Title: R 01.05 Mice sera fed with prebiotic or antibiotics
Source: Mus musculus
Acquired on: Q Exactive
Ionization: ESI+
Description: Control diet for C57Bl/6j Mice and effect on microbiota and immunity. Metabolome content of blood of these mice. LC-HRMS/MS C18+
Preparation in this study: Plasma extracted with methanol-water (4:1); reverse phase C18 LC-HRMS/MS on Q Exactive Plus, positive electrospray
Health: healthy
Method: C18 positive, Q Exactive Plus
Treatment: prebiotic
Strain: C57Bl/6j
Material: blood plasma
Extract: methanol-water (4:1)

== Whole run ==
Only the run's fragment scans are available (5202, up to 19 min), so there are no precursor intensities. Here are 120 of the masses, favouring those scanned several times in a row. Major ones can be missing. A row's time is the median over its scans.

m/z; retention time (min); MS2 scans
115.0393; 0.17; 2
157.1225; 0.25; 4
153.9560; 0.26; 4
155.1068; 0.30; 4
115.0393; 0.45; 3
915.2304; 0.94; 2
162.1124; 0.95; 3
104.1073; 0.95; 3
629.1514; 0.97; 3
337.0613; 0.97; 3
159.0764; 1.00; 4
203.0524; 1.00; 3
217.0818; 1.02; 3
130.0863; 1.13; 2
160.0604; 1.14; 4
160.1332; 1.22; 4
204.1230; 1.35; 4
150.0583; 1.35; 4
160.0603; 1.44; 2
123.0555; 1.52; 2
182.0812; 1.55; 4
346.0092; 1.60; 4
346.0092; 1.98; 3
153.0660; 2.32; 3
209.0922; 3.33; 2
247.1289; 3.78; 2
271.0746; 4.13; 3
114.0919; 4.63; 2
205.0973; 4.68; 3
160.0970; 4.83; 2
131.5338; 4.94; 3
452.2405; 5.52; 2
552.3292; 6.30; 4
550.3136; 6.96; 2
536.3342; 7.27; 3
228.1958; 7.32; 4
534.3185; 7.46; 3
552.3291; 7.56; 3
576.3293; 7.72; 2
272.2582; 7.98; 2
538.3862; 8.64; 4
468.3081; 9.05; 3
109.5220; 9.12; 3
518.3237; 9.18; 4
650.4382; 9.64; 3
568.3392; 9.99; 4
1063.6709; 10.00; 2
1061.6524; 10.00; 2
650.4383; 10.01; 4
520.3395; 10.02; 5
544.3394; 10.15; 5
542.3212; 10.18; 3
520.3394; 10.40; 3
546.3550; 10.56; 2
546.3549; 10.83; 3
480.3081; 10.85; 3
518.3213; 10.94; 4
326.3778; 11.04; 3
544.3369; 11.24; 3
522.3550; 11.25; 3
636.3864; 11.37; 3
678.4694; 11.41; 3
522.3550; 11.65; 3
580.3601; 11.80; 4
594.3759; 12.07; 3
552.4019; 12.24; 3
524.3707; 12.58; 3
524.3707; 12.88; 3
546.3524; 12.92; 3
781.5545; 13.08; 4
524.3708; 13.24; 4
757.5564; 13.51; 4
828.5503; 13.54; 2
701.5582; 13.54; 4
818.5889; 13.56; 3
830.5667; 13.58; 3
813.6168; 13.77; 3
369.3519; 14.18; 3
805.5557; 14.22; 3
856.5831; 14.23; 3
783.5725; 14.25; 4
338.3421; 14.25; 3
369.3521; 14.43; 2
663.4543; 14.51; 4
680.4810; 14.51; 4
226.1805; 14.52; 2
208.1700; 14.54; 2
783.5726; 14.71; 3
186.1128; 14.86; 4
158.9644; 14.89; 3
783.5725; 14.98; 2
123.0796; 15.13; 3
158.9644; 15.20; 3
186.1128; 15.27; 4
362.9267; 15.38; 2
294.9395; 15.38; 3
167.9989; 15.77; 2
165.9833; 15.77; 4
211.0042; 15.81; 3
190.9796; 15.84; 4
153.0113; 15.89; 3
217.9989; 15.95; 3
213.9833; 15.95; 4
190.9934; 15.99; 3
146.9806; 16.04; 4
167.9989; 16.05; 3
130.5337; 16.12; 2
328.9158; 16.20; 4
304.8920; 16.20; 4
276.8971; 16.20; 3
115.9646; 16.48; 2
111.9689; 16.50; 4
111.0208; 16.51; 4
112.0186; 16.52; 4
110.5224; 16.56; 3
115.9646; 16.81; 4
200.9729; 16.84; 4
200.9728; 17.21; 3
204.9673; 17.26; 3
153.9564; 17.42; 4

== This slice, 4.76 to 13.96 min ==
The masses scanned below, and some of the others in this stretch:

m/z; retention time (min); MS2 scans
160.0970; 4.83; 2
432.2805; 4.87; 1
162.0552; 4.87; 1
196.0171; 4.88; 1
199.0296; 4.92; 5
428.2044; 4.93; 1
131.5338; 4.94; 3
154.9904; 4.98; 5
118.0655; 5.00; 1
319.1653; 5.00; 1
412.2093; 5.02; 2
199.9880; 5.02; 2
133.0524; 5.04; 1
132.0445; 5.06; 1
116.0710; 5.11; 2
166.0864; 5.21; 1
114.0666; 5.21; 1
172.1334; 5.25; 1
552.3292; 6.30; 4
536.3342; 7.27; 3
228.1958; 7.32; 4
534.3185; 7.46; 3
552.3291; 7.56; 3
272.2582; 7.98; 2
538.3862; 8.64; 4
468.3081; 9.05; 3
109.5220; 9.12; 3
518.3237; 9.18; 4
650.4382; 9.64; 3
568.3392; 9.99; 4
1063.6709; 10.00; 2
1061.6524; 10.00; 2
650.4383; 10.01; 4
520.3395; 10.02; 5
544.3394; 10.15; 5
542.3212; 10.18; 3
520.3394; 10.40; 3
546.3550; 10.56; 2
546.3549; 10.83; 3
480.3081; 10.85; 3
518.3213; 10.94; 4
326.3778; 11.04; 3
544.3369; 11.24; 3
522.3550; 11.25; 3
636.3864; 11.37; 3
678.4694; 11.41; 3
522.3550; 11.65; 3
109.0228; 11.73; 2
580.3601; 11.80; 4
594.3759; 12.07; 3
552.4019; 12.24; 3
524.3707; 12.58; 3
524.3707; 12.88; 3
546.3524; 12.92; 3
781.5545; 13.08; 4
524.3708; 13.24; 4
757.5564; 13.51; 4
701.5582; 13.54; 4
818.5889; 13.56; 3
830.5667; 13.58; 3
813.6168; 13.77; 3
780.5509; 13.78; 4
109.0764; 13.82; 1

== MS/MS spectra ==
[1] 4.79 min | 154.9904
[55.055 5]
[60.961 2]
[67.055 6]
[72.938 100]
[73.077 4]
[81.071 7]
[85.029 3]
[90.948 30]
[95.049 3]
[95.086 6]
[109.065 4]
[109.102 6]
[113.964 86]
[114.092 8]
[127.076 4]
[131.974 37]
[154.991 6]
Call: Reads as inorganic or metal-containing ion.

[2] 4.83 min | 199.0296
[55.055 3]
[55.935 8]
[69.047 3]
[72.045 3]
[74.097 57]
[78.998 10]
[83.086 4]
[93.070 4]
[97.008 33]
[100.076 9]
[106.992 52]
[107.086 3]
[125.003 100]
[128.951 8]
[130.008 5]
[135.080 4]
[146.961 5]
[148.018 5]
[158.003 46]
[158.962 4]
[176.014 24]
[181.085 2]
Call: Unknown.

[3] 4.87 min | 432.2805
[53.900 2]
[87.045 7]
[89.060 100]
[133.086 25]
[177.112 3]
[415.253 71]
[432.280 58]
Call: Likely Nonaethylene glycol, OCCOCCOCCOCCOCCOCCOCCOCCOCCO (C18H38O10, [M+NH4]+). Likely class: Organooxygen compounds.
Peaks: 432.280 C18H42NO10+ (precursor) | 415.253 C18H39O10+ | 133.086 C6H13O3+ (piece *CCOCCOCCO) | 89.060 C4H9O2+ (piece *CCOCCO) | 87.045 C4H7O2+
Structure candidates for C18H38O10 [M+NH4]+, most likely first: Nonaethylene glycol, OCCOCCOCCOCCOCCOCCOCCOCCOCCO 86% | other 14%

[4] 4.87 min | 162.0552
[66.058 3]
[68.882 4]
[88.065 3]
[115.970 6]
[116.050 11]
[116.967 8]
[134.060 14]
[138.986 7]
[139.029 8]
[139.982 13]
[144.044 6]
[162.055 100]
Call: Likely formula C9H7NO2 ([M+H]+, ion C9H8NO2+).

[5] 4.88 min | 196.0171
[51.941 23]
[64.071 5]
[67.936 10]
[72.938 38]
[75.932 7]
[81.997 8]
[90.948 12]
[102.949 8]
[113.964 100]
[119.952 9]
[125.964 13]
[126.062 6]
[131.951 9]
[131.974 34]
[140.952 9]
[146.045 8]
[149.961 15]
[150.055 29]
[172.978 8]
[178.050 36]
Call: Reads as inorganic or metal-containing ion.

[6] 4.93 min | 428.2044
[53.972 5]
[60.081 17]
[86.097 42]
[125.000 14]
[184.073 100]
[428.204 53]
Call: A weak lead: LPC 9:1;O2, C17H34NO9P, [M+H]+.
Peaks: 428.204 C17H35NO9P+ (precursor) | 184.073 C5H15NO4P+ | 125.000 C2H6O4P+ | 86.097 C5H12N+ | 60.081 C3H10N+

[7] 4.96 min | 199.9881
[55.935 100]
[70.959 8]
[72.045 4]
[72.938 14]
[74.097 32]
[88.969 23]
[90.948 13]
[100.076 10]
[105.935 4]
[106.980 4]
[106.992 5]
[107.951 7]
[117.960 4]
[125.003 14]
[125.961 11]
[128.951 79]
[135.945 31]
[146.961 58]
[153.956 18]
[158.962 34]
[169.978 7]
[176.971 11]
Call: Reads as inorganic or metal-containing ion.

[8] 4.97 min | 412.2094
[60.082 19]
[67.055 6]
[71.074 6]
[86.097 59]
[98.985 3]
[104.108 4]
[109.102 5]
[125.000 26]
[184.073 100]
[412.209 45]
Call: A weak lead: LPC 9:1;O, C17H34NO8P, [M+H]+.
Peaks: 412.209 C17H35NO8P+ (precursor) | 184.073 C5H15NO4P+ | 125.000 C2H6O4P+ | 109.102 C8H13+ | 104.108 C5H14NO+ | 86.097 C5H12N+ | 67.055 C5H7+ | 60.082 C3H10N+

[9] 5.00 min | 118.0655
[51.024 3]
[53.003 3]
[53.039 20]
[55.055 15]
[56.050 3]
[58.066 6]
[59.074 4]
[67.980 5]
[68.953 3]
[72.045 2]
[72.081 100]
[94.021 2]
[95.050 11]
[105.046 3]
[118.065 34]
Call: The ion is C8H8N+. Some main peaks are unassigned, so the spectrum may be mixed.

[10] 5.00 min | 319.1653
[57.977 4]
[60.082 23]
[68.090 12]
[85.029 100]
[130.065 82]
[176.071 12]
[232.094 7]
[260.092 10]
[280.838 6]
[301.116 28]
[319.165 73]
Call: [M+H]+ of C17H22N2O4; best candidate, uncertain: C[N+](C)(C)CC(CC(=O)[O-])OC(=O)Cc1c[nH]c2ccccc12.
Peaks: 319.165 C17H23N2O4+ (precursor) | 260.092 C14H14NO4+ | 176.071 C10H10NO2+ | 130.065 C9H8N+ | 85.029 C4H5O2+ | 60.082 C3H10N+
Structure candidates for C17H22N2O4 [M+H]+, most likely first: C[N+](C)(C)CC(CC(=O)[O-])OC(=O)Cc1c[nH]c2ccccc12 70% | other 30%

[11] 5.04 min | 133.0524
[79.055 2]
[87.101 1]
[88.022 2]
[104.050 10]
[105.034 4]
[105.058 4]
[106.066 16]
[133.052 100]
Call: Losses from the precursor: CO to 105.058. Low-mass fragments fit 104.050 C7H6N+, 79.055 C6H7+.

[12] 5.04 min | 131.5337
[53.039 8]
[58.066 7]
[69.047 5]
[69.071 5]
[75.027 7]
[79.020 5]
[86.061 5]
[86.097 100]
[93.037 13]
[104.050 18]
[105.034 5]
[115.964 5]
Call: No confident match or formula.

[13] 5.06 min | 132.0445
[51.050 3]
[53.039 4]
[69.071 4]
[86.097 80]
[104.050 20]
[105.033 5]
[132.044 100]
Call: Likely formula C8H5NO ([M+H]+, ion C8H6NO+).

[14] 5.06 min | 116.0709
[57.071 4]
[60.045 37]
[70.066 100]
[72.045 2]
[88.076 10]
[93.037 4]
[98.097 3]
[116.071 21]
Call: Likely Proline, O=C(O)C1CCCN1 (C5H9NO2, [M+H]+). Likely class: Carboxylic acids and derivatives.
Peaks: 116.071 C5H10NO2+ (precursor) | 88.076 C4H10NO+ | 70.066 C4H8N+ pyrrolinium (proline/pyrrolidine immonium) | 60.045 C2H6NO+
Structure candidates for C5H9NO2 [M+H]+, most likely first: Proline, O=C(O)C1CCCN1 85% | other 15%

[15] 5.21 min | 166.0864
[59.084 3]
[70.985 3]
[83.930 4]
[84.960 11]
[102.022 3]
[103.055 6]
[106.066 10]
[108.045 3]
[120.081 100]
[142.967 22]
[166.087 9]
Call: Likely Phenylalanine, NC(Cc1ccccc1)C(=O)O (C9H11NO2, [M+H]+). Likely class: Carboxylic acids and derivatives.
Peaks: 166.087 C9H12NO2+ (precursor) | 120.081 C8H10N+ phenylalanine immonium | 106.066 C7H8N+ | 103.055 C8H7+
Structure candidates for C9H11NO2 [M+H]+, most likely first: Phenylalanine, NC(Cc1ccccc1)C(=O)O 77% | other 23%

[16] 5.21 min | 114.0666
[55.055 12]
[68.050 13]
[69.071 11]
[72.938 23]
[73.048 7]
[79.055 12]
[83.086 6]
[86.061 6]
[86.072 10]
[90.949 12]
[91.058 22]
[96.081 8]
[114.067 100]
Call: The ion is C4H8N3O+. A better scan would help confirm this.

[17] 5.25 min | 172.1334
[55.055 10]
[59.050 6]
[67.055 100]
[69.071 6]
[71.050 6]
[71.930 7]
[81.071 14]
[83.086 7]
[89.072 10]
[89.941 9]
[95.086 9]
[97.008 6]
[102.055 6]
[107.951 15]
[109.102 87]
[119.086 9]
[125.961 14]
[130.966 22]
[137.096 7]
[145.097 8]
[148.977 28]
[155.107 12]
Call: Likely formula C9H14O2 ([M+NH4]+, ion C9H18NO2+).
Peaks: 155.107 C9H15O2+ | 137.096 C9H13O+ | 119.086 C9H11+ | 109.102 C8H13+ | 95.086 C7H11+ | 83.086 C6H11+ | 81.071 C6H9+ | 71.050 C4H7O+ | 69.071 C5H9+ | 67.055 C5H7+ | 59.050 C3H7O+ | 55.055 C4H7+

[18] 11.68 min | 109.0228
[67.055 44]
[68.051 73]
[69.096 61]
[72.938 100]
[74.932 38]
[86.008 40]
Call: Reads as inorganic or metal-containing ion. A better scan would help confirm this.

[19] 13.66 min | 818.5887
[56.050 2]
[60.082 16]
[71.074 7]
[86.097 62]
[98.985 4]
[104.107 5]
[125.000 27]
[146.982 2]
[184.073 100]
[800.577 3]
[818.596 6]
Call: A weak lead: PC 36:2;O2, C44H84NO10P, [M+H]+.
Peaks: 818.596 C44H85NO10P+ (precursor) | 184.073 C5H15NO4P+ | 125.000 C2H6O4P+ | 104.107 C5H14NO+ | 98.985 H4O4P+ | 86.097 C5H12N+ | 60.082 C3H10N+

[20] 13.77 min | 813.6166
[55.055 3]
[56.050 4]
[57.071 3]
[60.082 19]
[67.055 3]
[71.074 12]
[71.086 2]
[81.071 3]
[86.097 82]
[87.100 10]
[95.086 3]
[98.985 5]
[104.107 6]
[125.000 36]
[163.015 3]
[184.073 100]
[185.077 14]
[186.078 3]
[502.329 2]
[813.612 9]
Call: Low-mass fragments fit 104.107 C5H14NO+, 86.097 C5H12N+, 60.082 C3H10N+.

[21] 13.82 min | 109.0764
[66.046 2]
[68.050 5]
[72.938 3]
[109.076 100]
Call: Best ion formula, uncertain: C6H9N2+.
Peaks: 109.076 C6H9N2+ (precursor) | 68.050 C4H6N+

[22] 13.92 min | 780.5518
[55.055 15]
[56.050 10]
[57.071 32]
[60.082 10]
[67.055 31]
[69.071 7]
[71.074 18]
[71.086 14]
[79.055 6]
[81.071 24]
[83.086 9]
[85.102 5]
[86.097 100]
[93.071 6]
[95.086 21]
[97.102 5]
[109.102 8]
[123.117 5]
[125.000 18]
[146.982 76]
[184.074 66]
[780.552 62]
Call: Probably PC 34:2, C42H80NO8P, as [M+Na]+. Another ion of the same compound would help confirm this.
Peaks: 780.552 C42H80NNaO8P+ (precursor) | 146.982 C2H5NaO4P+ | 123.117 C9H15+ | 109.102 C8H13+ | 97.102 C7H13+ | 95.086 C7H11+ | 93.071 C7H9+ | 86.097 C5H12N+ | 85.102 C6H13+ | 83.086 C6H11+ | 81.071 C6H9+ | 79.055 C6H7+ | 71.086 C5H11+ | 69.071 C5H9+ | 67.055 C5H7+ | 60.082 C3H10N+ | 57.071 C4H9+ | 56.050 C3H6N+ | 55.055 C4H7+

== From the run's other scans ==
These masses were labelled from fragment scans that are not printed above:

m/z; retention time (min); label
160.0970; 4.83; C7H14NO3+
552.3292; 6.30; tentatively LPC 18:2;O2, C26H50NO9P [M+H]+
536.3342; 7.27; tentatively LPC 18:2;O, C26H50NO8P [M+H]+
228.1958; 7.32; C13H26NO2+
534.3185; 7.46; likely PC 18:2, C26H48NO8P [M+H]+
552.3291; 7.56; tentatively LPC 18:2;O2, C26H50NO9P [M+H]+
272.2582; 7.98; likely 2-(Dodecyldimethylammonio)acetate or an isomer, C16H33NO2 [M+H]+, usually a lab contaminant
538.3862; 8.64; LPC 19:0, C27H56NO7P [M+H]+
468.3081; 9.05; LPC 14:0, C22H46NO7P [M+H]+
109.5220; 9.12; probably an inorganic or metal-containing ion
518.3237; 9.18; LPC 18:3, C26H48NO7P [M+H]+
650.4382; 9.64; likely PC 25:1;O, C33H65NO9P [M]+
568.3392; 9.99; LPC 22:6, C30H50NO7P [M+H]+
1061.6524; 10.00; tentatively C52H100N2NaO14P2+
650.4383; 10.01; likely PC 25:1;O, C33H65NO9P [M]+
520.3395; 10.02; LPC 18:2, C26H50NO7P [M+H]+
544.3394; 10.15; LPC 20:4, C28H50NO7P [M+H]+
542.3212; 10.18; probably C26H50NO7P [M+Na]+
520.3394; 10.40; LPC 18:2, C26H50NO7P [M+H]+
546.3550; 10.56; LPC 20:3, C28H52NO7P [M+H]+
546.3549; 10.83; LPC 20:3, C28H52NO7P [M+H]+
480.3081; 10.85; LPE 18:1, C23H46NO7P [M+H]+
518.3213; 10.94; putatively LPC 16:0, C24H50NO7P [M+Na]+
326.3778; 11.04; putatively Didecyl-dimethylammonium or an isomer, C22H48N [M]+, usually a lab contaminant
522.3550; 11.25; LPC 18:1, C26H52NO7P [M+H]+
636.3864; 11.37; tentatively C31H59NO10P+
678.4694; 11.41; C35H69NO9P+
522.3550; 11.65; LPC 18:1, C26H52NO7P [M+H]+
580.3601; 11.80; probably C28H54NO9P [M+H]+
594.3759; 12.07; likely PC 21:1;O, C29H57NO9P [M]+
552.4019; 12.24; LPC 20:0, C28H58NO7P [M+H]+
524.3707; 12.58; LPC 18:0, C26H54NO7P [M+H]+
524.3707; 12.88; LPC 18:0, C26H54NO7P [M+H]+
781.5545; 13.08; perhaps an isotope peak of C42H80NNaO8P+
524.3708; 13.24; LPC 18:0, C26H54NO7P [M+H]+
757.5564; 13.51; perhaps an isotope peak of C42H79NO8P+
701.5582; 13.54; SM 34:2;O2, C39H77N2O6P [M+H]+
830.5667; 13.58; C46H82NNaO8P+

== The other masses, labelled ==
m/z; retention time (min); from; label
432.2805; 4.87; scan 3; likely Nonaethylene glycol, C18H38O10 [M+NH4]+, usually a lab contaminant
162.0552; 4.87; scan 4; probably C9H7NO2 [M+H]+
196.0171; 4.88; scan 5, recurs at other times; probably an inorganic or metal-containing ion (perhaps background, or a peak's tail)
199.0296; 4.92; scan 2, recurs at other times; not assigned (perhaps background, or a peak's tail)
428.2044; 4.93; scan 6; tentatively LPC 9:1;O2, C17H34NO9P [M+H]+
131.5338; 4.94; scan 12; not assigned
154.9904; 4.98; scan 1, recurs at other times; probably an inorganic or metal-containing ion (perhaps background, or a peak's tail)
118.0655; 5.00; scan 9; probably C8H8N+ (the spectrum may be mixed)
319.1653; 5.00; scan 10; tentatively C[N+](C)(C)CC(CC(=O)[O-])OC(=O)Cc1c[nH]c2ccccc12, C17H22N2O4 [M+H]+
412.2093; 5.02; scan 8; tentatively LPC 9:1;O, C17H34NO8P [M+H]+
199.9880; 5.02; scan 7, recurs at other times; probably an inorganic or metal-containing ion (perhaps background, or a peak's tail)
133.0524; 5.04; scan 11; not assigned
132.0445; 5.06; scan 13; probably C8H5NO [M+H]+
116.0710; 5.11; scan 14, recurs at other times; likely Proline, C5H9NO2 [M+H]+ (perhaps background, or a peak's tail)
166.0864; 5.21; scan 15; likely Phenylalanine, C9H11NO2 [M+H]+
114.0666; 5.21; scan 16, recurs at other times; probably C4H8N3O+ (perhaps background, or a peak's tail)
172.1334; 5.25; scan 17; probably C9H14O2 [M+NH4]+
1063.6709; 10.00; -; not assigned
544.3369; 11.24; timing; probably [M+Na]+ of the molecule that gives 522.3550 (LPC 18:1)
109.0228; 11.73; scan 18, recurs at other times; probably an inorganic or metal-containing ion (perhaps background, or a peak's tail)
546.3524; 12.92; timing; probably [M+Na]+ of the molecule that gives 524.3707 (LPC 18:0)
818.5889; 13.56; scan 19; tentatively PC 36:2;O2, C44H84NO10P [M+H]+
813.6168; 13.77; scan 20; not assigned
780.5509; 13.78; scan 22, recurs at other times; likely PC 34:2, C42H80NO8P [M+Na]+ (perhaps background, or a peak's tail)
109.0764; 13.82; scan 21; tentatively C6H9N2+

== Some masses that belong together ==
- At 11.25 min, 2 masses probably come from one molecule, LPC 18:1 (C26H52NO7P): 522.3550 [M+H]+ and 544.3369 [M+Na]+.
- At 12.88 min, 2 masses probably come from one molecule, LPC 18:0 (C26H54NO7P): 524.3707 [M+H]+ and 546.3524 [M+Na]+.